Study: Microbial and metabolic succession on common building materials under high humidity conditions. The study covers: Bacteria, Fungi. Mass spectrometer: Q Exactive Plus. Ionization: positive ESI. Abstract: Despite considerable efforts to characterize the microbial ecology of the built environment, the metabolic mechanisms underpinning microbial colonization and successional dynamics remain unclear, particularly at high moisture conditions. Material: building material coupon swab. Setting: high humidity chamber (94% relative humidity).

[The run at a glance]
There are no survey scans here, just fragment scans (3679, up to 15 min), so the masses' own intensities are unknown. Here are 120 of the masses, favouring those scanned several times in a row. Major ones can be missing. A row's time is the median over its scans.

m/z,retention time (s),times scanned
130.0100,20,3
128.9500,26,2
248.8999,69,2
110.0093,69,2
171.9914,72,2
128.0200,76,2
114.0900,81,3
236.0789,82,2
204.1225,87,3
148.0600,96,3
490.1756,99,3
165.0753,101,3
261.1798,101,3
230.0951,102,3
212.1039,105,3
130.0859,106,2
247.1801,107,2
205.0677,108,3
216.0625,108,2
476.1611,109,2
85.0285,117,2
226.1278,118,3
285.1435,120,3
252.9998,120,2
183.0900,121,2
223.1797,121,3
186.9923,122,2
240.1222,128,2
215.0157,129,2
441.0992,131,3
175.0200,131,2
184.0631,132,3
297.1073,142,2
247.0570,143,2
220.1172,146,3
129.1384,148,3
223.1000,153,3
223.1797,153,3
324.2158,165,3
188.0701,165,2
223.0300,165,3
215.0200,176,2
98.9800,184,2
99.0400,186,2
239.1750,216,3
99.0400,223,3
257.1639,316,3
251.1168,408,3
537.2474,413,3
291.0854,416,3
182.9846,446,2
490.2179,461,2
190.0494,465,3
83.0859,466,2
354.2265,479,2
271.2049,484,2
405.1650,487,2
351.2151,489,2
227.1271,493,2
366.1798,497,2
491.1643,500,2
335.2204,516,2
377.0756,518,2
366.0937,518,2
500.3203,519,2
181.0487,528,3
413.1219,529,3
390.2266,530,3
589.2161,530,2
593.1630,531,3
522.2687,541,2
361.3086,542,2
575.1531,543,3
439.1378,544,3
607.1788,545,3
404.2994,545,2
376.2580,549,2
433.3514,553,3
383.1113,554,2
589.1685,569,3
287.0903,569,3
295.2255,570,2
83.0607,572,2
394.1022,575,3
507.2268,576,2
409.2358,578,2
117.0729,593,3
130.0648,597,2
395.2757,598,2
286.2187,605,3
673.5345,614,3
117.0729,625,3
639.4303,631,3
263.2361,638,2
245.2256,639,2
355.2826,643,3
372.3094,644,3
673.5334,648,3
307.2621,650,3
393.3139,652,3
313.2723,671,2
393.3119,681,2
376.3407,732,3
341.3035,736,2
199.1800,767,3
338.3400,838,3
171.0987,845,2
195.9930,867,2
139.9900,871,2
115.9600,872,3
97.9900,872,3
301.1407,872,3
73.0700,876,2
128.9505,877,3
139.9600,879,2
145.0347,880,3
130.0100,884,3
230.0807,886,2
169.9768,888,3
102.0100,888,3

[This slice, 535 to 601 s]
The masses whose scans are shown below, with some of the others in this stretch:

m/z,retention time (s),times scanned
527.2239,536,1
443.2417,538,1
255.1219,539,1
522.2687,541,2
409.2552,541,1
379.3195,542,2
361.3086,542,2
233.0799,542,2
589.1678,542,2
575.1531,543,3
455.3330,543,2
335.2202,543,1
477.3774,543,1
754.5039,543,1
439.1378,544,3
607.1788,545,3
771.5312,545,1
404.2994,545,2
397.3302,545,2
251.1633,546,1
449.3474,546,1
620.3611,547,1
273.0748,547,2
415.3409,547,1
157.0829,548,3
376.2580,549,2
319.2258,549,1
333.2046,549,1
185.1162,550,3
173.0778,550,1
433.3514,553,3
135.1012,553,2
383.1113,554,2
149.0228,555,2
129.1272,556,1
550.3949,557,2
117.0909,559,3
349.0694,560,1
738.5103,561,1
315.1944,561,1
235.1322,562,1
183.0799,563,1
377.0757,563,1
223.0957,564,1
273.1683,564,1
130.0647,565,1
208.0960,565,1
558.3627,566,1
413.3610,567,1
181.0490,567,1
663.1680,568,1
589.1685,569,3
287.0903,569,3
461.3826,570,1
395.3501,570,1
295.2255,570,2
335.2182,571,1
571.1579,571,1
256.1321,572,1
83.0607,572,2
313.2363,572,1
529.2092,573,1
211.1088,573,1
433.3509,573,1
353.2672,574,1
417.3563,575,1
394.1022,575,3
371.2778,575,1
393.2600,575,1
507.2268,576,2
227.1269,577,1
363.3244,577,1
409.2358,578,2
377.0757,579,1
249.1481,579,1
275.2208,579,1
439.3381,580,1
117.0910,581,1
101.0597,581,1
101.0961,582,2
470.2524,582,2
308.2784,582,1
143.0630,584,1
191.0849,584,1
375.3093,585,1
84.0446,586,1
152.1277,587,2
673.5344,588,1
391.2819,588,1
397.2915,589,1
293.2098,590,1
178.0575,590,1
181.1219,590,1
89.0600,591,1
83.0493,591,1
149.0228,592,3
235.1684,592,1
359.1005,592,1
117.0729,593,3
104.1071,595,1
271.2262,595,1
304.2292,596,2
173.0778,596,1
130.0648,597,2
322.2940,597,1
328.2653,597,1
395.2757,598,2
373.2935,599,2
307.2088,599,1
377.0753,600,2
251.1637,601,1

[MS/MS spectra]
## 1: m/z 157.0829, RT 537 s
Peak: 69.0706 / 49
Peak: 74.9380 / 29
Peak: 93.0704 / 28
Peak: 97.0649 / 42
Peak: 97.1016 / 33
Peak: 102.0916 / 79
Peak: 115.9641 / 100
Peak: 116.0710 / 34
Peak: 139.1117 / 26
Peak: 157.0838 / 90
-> Ion formula probably C6H14NaO3+. Another ion of the same compound would help confirm this. Much of the strong signal is not assigned to this ion.

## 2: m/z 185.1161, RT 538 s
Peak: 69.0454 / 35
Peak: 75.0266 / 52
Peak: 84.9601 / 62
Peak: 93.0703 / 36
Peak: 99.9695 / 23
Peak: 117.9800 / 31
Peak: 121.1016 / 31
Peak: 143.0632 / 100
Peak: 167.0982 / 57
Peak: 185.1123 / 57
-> Neutral losses: CH2O2 + H2O to 121.1016. By mass alone: 121.1016 C9H13+, 93.0703 C7H9+. Formula: undetermined. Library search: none.

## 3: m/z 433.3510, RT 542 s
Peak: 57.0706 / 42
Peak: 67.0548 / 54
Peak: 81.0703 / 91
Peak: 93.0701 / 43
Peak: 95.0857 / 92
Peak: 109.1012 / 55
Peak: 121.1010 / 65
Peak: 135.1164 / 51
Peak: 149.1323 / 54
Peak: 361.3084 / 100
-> Likely formula C24H48O6 ([M+H]+, ion C24H49O6+).
Structure candidates for C24H48O6 [M+H]+, most likely first: 6% CCCCCCCC(O)C(O)CCC(O)C(O)CCCCCCCCCCC(=O)O (in silico); 4% Tetrasclerol F, CCCCCCCCCC(O)C(O)CCC(O)C(O)CCCCCCCCC(=O)O; 90% not listed
Annotated peaks: 57.0706 C4H9+; 67.0548 C5H7+; 81.0703 C6H9+; 93.0701 C7H9+; 95.0857 C7H11+; 109.1012 C8H13+; 121.1010 C9H13+; 135.1164 C10H15+; 149.1323 C11H17+; 361.3084 C24H41O2+

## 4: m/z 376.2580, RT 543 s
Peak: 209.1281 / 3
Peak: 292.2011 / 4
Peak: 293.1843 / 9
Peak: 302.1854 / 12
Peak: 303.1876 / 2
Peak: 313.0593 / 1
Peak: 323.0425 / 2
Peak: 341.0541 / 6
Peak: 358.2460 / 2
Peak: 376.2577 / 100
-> [M+H]+ of C21H33N3O3; best candidate, uncertain: CC(C)(C)C(=O)Nc1cc(NC(=O)C(C)(C)C)cc(NC(=O)C(C)(C)C)c1.

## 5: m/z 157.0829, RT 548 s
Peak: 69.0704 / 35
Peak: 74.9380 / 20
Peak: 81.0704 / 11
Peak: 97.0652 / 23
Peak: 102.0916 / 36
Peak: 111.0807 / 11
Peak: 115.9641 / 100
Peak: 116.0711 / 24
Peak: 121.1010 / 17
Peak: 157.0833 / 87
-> Ion formula probably C6H14NaO3+. Another ion of the same compound would help confirm this. Much of the strong signal is not assigned to this ion.

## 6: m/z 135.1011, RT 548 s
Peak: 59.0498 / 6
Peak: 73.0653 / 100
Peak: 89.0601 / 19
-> [M+H]+ of C6H14O3, probably 2-(2-Ethoxyethoxy)ethanol, CCOCCOCCO.
Structure candidates for C6H14O3 [M+H]+, most likely first: 80% 2-(2-Ethoxyethoxy)ethanol, CCOCCOCCO; 20% not listed
Annotated peaks: 59.0498 C3H7O+; 73.0653 C4H9O+ (*CCOCC); 89.0601 C4H9O2+

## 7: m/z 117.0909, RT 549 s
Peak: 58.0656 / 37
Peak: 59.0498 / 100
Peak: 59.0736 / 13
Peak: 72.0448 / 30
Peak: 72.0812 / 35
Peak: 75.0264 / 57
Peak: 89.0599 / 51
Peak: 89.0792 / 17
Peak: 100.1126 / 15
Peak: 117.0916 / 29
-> Ion formula probably C6H13O2+. Much of the strong signal is not assigned to this ion.

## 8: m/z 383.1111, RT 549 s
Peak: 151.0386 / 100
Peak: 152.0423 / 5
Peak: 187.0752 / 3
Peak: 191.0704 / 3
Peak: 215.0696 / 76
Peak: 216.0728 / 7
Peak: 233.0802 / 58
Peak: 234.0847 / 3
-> [M+H]+ of C21H18O7; best candidate, uncertain: mitorubrin, CC=CC1=CC2=CC(=O)C(C)(OC(=O)c3c(C)cc(O)cc3O)C(=O)C2=CO1.
Structure candidates, most likely first: 56% mitorubrin, CC=CC1=CC2=CC(=O)C(C)(OC(=O)c3c(C)cc(O)cc3O)C(=O)C2=CO1 as [M+H]+; 3% Purpurquinone C, CC=CC1=CC2=CC(=O)C(C)(OC(=O)c3c(C)cc(O)cc3O)C(=O)C2(O)CO1 as [M+H-H2O]+; 3% Talaraculone F, Cc1cc(O)cc(O)c1C(=O)OC1C2=COC(C=CCO)=CC2=CC(=O)C1(C)O as [M+H-H2O]+; 38% not listed
Annotated peaks: 151.0386 C8H7O3+; 215.0696 C13H11O3+; 233.0802 C13H13O4+

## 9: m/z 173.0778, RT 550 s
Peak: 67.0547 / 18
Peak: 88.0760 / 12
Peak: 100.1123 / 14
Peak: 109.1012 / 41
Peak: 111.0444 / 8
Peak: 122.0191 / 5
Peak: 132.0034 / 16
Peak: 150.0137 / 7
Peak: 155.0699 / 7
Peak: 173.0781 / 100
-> Ion formula probably C6H14NaO4+.

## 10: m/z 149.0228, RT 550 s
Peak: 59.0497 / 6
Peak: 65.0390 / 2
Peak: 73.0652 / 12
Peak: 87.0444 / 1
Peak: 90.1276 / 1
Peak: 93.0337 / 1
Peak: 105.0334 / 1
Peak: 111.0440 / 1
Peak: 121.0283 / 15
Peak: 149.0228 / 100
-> Composition C8H5O3+; not identified further. Possibly formed in the source.

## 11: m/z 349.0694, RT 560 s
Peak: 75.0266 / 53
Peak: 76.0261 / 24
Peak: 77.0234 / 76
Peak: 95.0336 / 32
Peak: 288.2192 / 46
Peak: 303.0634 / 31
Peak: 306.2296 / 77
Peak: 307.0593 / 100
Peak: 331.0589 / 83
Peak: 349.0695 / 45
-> Likely formula C20H12O6 ([M+H]+, ion C20H13O6+).

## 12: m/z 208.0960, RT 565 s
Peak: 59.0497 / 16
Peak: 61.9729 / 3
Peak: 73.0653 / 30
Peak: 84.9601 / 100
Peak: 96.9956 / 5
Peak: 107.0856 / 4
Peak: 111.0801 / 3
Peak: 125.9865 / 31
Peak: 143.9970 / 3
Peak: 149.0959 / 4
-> By mass alone: 73.0653 C4H9O+, 59.0497 C3H7O+. Formula: undetermined. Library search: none.

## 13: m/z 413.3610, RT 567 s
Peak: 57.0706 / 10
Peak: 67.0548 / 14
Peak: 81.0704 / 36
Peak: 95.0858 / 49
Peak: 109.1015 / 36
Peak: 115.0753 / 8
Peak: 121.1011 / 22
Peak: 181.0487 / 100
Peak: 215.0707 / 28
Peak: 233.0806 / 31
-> Ion formula probably C25H49O4+.
Annotated peaks: 57.0706 C4H9+; 67.0548 C5H7+; 81.0704 C6H9+; 95.0858 C7H11+; 109.1015 C8H13+; 115.0753 C6H11O2+; 121.1011 C9H13+

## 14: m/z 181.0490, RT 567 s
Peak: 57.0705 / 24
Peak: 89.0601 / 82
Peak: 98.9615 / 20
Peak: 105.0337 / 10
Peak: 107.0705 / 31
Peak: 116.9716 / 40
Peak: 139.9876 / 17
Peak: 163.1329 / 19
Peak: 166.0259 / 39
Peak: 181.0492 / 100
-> By mass alone: 107.0705 C4H11O3+, 89.0601 C4H9O2+, 57.0705 C4H9+. Formula: undetermined. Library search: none.

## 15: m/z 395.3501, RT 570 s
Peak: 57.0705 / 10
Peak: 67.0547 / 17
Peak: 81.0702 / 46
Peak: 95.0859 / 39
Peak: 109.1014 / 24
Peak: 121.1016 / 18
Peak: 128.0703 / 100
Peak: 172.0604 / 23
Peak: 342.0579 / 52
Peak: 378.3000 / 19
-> By mass alone: 121.1016 C9H13+, 109.1014 C8H13+, 95.0859 C7H11+, 81.0702 C6H9+, 67.0547 C5H7+, 57.0705 C4H9+. Formula: undetermined. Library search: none.

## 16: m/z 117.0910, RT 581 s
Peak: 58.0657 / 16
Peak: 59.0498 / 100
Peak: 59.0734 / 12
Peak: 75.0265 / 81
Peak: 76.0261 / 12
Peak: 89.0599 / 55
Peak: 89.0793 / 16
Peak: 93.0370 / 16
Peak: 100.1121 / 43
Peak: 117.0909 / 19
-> Ion formula probably C6H13O2+. Possibly formed in the source. Much of the strong signal is not assigned to this ion.

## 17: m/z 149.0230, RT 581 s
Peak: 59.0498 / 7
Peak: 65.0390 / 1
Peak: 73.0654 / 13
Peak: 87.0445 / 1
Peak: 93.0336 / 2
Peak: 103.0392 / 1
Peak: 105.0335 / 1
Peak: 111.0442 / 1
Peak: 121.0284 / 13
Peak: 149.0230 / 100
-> Composition C8H5O3+; not identified further.

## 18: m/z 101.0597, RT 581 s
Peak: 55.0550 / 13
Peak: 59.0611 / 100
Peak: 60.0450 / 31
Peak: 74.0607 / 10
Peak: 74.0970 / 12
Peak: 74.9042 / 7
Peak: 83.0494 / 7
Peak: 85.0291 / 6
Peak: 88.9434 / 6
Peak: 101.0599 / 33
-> Composition C5H9O2+; not identified further. Much of the strong signal is not assigned to this ion.

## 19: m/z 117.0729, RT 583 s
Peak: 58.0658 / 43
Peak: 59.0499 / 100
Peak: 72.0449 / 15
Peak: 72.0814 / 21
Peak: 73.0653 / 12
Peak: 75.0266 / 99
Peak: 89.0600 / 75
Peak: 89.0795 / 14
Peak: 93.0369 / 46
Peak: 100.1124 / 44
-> Neutral losses: CO to 89.0795, C3H6 to 75.0266. Formula: undetermined. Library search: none.

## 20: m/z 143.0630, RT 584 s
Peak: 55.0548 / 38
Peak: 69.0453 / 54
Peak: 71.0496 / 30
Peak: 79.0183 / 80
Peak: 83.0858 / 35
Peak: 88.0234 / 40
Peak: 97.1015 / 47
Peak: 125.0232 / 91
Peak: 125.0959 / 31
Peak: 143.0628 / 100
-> Ion formula probably C6H11N2S+. The call may need more than this one scan. Much of the strong signal is not assigned to this ion.

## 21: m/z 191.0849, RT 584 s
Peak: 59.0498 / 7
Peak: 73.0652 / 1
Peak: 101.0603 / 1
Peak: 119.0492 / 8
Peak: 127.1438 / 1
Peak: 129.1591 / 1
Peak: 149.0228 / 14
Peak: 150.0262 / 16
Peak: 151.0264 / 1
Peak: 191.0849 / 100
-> By mass alone: 101.0603 C5H9O2+, 73.0652 C4H9O+, 59.0498 C3H7O+. Formula: undetermined. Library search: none.

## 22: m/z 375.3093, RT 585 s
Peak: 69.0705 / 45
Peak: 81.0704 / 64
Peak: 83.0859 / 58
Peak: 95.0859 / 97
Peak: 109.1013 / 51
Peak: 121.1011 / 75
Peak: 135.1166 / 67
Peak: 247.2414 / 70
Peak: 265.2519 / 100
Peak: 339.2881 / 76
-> Probably MG 18:0;O, C21H42O5, as [M+H]+.
Annotated peaks: 69.0705 C5H9+; 81.0704 C6H9+; 83.0859 C6H11+; 95.0859 C7H11+; 109.1013 C8H13+; 121.1011 C9H13+; 135.1166 C10H15+; 247.2414 C18H31+; 265.2519 C18H33O+; 339.2881 C21H39O3+

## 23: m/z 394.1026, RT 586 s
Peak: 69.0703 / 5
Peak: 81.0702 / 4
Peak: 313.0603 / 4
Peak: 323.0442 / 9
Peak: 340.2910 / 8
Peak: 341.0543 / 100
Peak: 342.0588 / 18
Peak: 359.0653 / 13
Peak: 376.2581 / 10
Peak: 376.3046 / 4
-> Neutral losses: H2O + NH3 to 359.0653. By mass alone: 69.0703 C5H9+. Candidate ion formulas, none certain: C20H16N3O6+ 0.40. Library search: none.

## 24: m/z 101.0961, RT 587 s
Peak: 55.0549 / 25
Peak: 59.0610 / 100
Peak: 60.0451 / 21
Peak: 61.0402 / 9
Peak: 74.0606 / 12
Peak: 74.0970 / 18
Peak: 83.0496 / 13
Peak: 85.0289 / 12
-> Ion formula probably C6H13O+. Much of the strong signal is not assigned to this ion.

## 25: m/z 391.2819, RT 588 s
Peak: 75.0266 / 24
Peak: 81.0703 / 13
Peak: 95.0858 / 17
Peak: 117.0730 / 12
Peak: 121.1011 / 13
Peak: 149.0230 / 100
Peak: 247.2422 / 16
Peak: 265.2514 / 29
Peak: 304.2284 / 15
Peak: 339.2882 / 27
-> Ion formula probably C24H39O4+.
Annotated peaks: 81.0703 C6H9+; 95.0858 C7H11+; 121.1011 C9H13+; 149.0230 C8H5O3+; 247.2422 C18H31+; 265.2514 C18H33O+

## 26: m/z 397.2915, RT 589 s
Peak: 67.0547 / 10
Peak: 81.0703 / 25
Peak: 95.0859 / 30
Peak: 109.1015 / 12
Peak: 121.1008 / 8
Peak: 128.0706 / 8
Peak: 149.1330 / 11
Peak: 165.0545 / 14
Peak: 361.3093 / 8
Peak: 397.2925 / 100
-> Comes out with scan 22, and the two masses fit one molecule, C21H42O5, as [M+H]+ there and [M+Na]+ here. Probably MG 18:0;O, C21H42O5, as [M+Na]+. Another ion of the same compound would help confirm this.
Annotated peaks: 67.0547 C5H7+; 81.0703 C6H9+; 95.0859 C7H11+; 109.1015 C8H13+; 121.1008 C9H13+; 149.1330 C11H17+; 397.2925 C21H42NaO5+ precursor

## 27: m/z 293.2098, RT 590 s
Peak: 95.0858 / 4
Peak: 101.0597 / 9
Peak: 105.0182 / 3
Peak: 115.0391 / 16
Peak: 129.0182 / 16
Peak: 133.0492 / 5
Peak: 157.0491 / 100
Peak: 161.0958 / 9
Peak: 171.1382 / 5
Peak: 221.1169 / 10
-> Composition C18H29O3+; not identified further. This scan alone may not settle the call. Much of the strong signal is not assigned to this ion.

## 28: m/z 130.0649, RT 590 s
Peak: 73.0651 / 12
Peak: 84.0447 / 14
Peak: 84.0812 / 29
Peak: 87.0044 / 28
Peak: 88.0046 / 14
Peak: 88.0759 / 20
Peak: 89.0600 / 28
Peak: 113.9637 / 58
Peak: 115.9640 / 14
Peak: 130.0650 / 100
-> Ion formula probably C9H8N+. The call may need more than this one scan. Much of the strong signal is not assigned to this ion.

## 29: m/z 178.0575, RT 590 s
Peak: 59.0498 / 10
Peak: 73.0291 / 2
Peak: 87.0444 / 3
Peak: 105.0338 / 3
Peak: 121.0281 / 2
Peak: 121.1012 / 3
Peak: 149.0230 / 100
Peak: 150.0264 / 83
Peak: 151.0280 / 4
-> Neutral losses: C2H4 to 150.0264. By mass alone: 59.0498 C3H7O+. Formula: undetermined. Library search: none.

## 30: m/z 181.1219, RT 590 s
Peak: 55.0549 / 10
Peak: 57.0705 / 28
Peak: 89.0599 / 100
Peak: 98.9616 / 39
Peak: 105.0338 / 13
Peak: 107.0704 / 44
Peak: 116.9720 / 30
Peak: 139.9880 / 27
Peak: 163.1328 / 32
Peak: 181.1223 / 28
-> Ion formula probably C11H17O2+. Another ion of the same compound would help confirm this.

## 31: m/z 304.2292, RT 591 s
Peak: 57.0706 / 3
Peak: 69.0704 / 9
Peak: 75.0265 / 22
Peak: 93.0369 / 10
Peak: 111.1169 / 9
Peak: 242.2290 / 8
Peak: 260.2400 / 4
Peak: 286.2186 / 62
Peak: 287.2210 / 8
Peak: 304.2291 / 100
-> Neutral losses: H2O to 286.2186. Candidate ion formulas, none certain: C16H34NO2S+ 0.57. Top candidate: [M+H]+ of C16H33NO2S. Under C16H34NO2S+: fragment formulas: 286.2186 C16H32NOS+, 260.2400 C15H34NS+, 111.1169 C8H15+, 93.0369 C3H9OS+, 75.0265 C3H7S+, 69.0704 C5H9+, 57.0706 C4H9+. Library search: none.

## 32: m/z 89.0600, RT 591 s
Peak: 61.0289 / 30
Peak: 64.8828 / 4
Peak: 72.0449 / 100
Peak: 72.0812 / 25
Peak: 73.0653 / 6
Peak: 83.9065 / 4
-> Neutral losses: C2H4 to 61.0289. By mass alone: 73.0653 C4H9O+, 61.0289 C2H5O2+. Formula: undetermined. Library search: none.

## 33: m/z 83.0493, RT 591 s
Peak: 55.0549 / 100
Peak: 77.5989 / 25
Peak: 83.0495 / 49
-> Composition C5H7O+; not identified further. Another ion of the same compound would help confirm this.
Annotated peaks: 55.0549 C4H7+; 83.0495 C5H7O+ precursor

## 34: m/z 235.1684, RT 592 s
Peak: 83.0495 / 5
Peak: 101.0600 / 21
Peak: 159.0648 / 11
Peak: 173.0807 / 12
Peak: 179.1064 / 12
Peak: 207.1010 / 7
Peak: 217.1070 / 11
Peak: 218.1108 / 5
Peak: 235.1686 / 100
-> Likely formula C15H22O2 ([M+H]+, ion C15H23O2+).

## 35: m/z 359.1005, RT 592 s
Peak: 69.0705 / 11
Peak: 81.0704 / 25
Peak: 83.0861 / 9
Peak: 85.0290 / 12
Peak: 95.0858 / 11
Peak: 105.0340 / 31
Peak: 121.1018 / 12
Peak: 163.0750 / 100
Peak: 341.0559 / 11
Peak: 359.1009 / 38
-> By mass alone: 121.1018 C9H13+, 95.0858 C7H11+, 85.0290 C4H5O2+, 83.0861 C6H11+, 81.0704 C6H9+, 69.0705 C5H9+. Candidate ion formulas, none certain: C13H19N4O6S+ 0.15. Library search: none.

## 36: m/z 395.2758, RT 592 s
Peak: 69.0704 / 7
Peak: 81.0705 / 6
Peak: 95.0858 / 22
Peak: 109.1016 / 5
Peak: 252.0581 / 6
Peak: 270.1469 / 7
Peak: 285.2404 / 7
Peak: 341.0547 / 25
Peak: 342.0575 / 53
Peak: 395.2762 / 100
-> Composition C21H40NaO5+; not identified further. Another ion of the same compound would help confirm this.

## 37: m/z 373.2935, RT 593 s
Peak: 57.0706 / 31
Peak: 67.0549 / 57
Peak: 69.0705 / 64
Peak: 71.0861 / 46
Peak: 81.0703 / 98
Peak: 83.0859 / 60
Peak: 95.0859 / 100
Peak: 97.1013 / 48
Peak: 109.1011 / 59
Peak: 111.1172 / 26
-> A weak lead: MG 18:1;O, C21H40O5, [M+H]+.
Annotated peaks: 57.0706 C4H9+; 67.0549 C5H7+; 69.0705 C5H9+; 71.0861 C5H11+; 81.0703 C6H9+; 83.0859 C6H11+; 95.0859 C7H11+; 97.1013 C7H13+; 109.1011 C8H13+; 111.1172 C8H15+

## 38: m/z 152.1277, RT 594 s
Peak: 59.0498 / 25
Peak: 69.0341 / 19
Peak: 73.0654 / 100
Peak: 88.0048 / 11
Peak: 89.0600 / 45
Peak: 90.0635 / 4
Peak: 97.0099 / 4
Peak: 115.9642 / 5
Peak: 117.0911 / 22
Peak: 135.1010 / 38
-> [M+NH4]+ of C6H14O3, probably 2-(2-Ethoxyethoxy)ethanol, CCOCCOCCO.
Structure candidates for C6H14O3 [M+NH4]+, most likely first: 78% 2-(2-Ethoxyethoxy)ethanol, CCOCCOCCO; 22% not listed
Annotated peaks: 59.0498 C3H7O+; 69.0341 C4H5O+; 73.0654 C4H9O+ (*CCOCC); 89.0600 C4H9O2+; 117.0911 C6H13O2+; 135.1010 C6H15O3+

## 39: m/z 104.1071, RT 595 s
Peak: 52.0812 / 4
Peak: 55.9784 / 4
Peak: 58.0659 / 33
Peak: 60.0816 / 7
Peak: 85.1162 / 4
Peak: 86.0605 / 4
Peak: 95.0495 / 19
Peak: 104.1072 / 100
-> [M]+ of C5H14NO, probably Choline, C[N+](C)(C)CCO.
Structure candidates for C5H14NO [M]+, most likely first: 85% Choline, C[N+](C)(C)CCO; 15% not listed
Annotated peaks: 58.0659 C3H8N+ dimethyliminium; 60.0816 C3H10N+ protonated trimethylamine; 104.1072 C5H14NO+ precursor

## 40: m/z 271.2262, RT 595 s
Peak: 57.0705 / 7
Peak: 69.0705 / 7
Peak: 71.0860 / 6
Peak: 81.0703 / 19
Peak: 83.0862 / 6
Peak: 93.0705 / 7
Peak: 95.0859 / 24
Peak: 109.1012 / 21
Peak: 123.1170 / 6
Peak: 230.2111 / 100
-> Likely formula C16H30O3 ([M+H]+, ion C16H31O3+). Much of the strong signal is not assigned to this ion.

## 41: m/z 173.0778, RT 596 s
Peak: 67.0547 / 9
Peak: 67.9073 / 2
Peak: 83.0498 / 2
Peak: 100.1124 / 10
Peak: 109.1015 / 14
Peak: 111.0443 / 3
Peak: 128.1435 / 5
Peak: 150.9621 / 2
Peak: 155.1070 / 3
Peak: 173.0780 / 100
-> Ion formula probably C6H14NaO4+.

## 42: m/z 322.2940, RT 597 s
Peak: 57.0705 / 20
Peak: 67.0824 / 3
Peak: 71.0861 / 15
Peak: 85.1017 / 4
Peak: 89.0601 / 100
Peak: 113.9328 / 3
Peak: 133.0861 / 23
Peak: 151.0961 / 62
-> Likely 2-[2-(2-undecoxyethoxy)ethoxy]ethanol, CCCCCCCCCCCOCCOCCOCCO or a close isomer (C17H36O4, [M+NH4]+). Likely class: Organooxygen compounds.
Annotated peaks: 57.0705 C4H9+; 71.0861 C5H11+; 151.0961 C6H15O4+

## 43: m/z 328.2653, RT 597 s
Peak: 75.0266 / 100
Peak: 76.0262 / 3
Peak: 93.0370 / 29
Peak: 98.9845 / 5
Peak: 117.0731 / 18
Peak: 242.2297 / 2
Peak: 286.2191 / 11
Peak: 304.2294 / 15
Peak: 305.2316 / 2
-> Neutral losses: C3H6 to 286.2191. Candidate ion formulas, none certain: C19H38NOS+ 0.31. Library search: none.

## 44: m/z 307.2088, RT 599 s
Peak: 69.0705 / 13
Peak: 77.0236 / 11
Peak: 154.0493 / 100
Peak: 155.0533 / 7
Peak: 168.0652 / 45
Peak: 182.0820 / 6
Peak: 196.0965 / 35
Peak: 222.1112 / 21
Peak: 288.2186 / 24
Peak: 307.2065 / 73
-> Likely formula C18H27NO3 ([M+H]+, ion C18H28NO3+). The selected precursor is its M+1 isotope peak.

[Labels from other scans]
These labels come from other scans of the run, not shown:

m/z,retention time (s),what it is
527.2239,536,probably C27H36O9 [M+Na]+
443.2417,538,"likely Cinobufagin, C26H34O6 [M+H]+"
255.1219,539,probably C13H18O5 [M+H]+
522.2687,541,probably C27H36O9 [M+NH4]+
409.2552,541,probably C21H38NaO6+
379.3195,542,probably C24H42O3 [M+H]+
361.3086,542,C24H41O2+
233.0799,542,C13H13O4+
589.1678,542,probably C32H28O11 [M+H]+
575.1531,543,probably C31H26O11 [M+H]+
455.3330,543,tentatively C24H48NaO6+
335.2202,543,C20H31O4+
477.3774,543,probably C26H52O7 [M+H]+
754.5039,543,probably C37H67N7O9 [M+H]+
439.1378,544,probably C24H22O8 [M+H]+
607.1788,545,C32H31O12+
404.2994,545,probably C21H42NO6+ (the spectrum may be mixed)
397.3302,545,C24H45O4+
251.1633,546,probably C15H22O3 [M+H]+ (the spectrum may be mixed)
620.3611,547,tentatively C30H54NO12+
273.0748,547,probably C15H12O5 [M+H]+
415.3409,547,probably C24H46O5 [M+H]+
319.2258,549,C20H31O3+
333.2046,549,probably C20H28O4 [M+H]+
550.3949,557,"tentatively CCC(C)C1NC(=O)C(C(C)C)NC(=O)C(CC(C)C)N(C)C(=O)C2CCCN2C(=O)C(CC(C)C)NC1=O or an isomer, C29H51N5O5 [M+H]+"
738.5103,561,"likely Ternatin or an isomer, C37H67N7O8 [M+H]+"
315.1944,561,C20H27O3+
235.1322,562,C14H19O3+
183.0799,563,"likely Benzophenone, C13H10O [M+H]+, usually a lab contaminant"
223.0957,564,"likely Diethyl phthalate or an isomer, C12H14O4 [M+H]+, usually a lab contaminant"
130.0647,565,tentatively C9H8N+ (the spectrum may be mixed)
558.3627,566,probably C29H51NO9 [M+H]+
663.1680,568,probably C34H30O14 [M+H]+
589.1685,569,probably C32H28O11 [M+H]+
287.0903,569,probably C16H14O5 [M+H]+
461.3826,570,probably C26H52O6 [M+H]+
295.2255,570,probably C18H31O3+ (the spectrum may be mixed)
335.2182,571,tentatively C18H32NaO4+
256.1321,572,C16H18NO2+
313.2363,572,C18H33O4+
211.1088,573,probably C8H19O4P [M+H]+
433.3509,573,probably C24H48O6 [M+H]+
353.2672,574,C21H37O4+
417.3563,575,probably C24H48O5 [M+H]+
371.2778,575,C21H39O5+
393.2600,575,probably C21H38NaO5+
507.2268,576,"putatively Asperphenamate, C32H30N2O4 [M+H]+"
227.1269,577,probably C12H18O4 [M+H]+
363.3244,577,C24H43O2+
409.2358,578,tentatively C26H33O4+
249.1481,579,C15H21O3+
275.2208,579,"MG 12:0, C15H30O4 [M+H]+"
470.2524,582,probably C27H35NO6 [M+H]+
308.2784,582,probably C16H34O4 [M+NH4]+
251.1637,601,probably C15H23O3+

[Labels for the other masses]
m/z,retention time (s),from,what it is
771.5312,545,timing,probably [M+NH4]+ of the molecule that gives 754.5039 (C37H67N7O9)
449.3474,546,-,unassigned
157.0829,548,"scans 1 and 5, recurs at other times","tentatively C6H14NaO3+ (the spectrum may be mixed) (perhaps background, or a peak's tail)"
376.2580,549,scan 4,"tentatively CC(C)(C)C(=O)Nc1cc(NC(=O)C(C)(C)C)cc(NC(=O)C(C)(C)C)c1, C21H33N3O3 [M+H]+, usually a lab contaminant"
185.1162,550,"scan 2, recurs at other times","unassigned (perhaps background, or a peak's tail)"
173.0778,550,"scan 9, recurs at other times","tentatively C6H14NaO4+ (perhaps background, or a peak's tail)"
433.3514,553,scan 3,probably C24H48O6 [M+H]+
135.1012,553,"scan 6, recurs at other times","likely 2-(2-Ethoxyethoxy)ethanol, C6H14O3 [M+H]+, usually a lab contaminant (perhaps background, or a peak's tail)"
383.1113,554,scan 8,"tentatively mitorubrin, C21H18O7 [M+H]+"
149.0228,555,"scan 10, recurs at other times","probably C8H5O3+ (perhaps background, or a peak's tail)"
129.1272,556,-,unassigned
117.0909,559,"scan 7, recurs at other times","tentatively C6H13O2+ (the spectrum may be mixed) (perhaps background, or a peak's tail)"
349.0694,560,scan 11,probably C20H12O6 [M+H]+
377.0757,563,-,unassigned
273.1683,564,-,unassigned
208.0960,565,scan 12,unassigned
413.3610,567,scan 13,tentatively C25H49O4+
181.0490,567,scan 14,unassigned
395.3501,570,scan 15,unassigned
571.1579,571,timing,probably [M+H-H2O]+ of the molecule that gives 589.1685 (C32H28O11)
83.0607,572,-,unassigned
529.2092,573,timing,probably [M+Na]+ of the molecule that gives 507.2268 (putatively Asperphenamate)
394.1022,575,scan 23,unassigned
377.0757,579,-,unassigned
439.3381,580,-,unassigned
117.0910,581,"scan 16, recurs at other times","tentatively C6H13O2+ (the spectrum may be mixed) (perhaps background, or a peak's tail)"
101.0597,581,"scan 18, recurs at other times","probably C5H9O2+ (the spectrum may be mixed) (perhaps background, or a peak's tail)"
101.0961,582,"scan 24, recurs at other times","tentatively C6H13O+ (the spectrum may be mixed) (perhaps background, or a peak's tail)"
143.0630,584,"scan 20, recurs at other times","tentatively C6H11N2S+ (the spectrum may be mixed) (perhaps background, or a peak's tail)"
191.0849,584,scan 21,unassigned
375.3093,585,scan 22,"likely MG 18:0;O, C21H42O5 [M+H]+"
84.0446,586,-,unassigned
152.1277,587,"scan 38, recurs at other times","likely 2-(2-Ethoxyethoxy)ethanol, C6H14O3 [M+NH4]+, usually a lab contaminant (perhaps background, or a peak's tail)"
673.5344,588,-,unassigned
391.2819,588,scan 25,tentatively C24H39O4+
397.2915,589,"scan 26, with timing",probably [M+Na]+ of the molecule that gives 375.3093 (likely MG 18:0;O)
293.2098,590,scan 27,probably C18H29O3+ (the spectrum may be mixed)
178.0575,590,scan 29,unassigned
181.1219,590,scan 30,tentatively C11H17O2+
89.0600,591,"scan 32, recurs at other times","unassigned (perhaps background, or a peak's tail)"
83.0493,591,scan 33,probably C5H7O+
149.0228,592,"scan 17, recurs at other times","probably C8H5O3+ (perhaps background, or a peak's tail)"
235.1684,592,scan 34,probably C15H22O2 [M+H]+
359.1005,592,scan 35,unassigned
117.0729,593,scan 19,unassigned
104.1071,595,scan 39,"likely Choline, C5H14NO [M]+"
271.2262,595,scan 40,probably C16H30O3 [M+H]+ (the spectrum may be mixed)
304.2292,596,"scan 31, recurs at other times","unassigned (perhaps background, or a peak's tail)"
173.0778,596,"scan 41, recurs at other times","tentatively C6H14NaO4+ (perhaps background, or a peak's tail)"
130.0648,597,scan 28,tentatively C9H8N+ (the spectrum may be mixed)
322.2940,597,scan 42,"likely 2-[2-(2-undecoxyethoxy)ethoxy]ethanol or an isomer, C17H36O4 [M+NH4]+, usually a lab contaminant"
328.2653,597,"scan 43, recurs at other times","unassigned (perhaps background, or a peak's tail)"
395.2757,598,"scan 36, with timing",probably [M+Na]+ of the molecule that gives 373.2935 (tentatively MG 18:1;O)
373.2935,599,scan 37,"tentatively MG 18:1;O, C21H40O5 [M+H]+"
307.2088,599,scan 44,perhaps an isotope peak of C18H28NO3+
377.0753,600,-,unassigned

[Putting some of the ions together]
- At 543 s, 2 masses probably come from one molecule, C37H67N7O9: 754.5039 [M+H]+ and 771.5312 [M+NH4]+.
- At 569 s, 2 masses probably come from one molecule, C32H28O11: 589.1685 [M+H]+ and 571.1579 [M+H-H2O]+.
- At 576 s, 2 masses probably come from one molecule, putatively Asperphenamate (C32H30N2O4): 507.2268 [M+H]+ and 529.2092 [M+Na]+.
- At 585 s, 2 masses probably come from one molecule, likely MG 18:0;O (C21H42O5): 375.3093 [M+H]+ and 397.2915 [M+Na]+.
- At 599 s, 2 masses probably come from one molecule, tentatively MG 18:1;O (C21H40O5): 373.2935 [M+H]+ and 395.2757 [M+Na]+.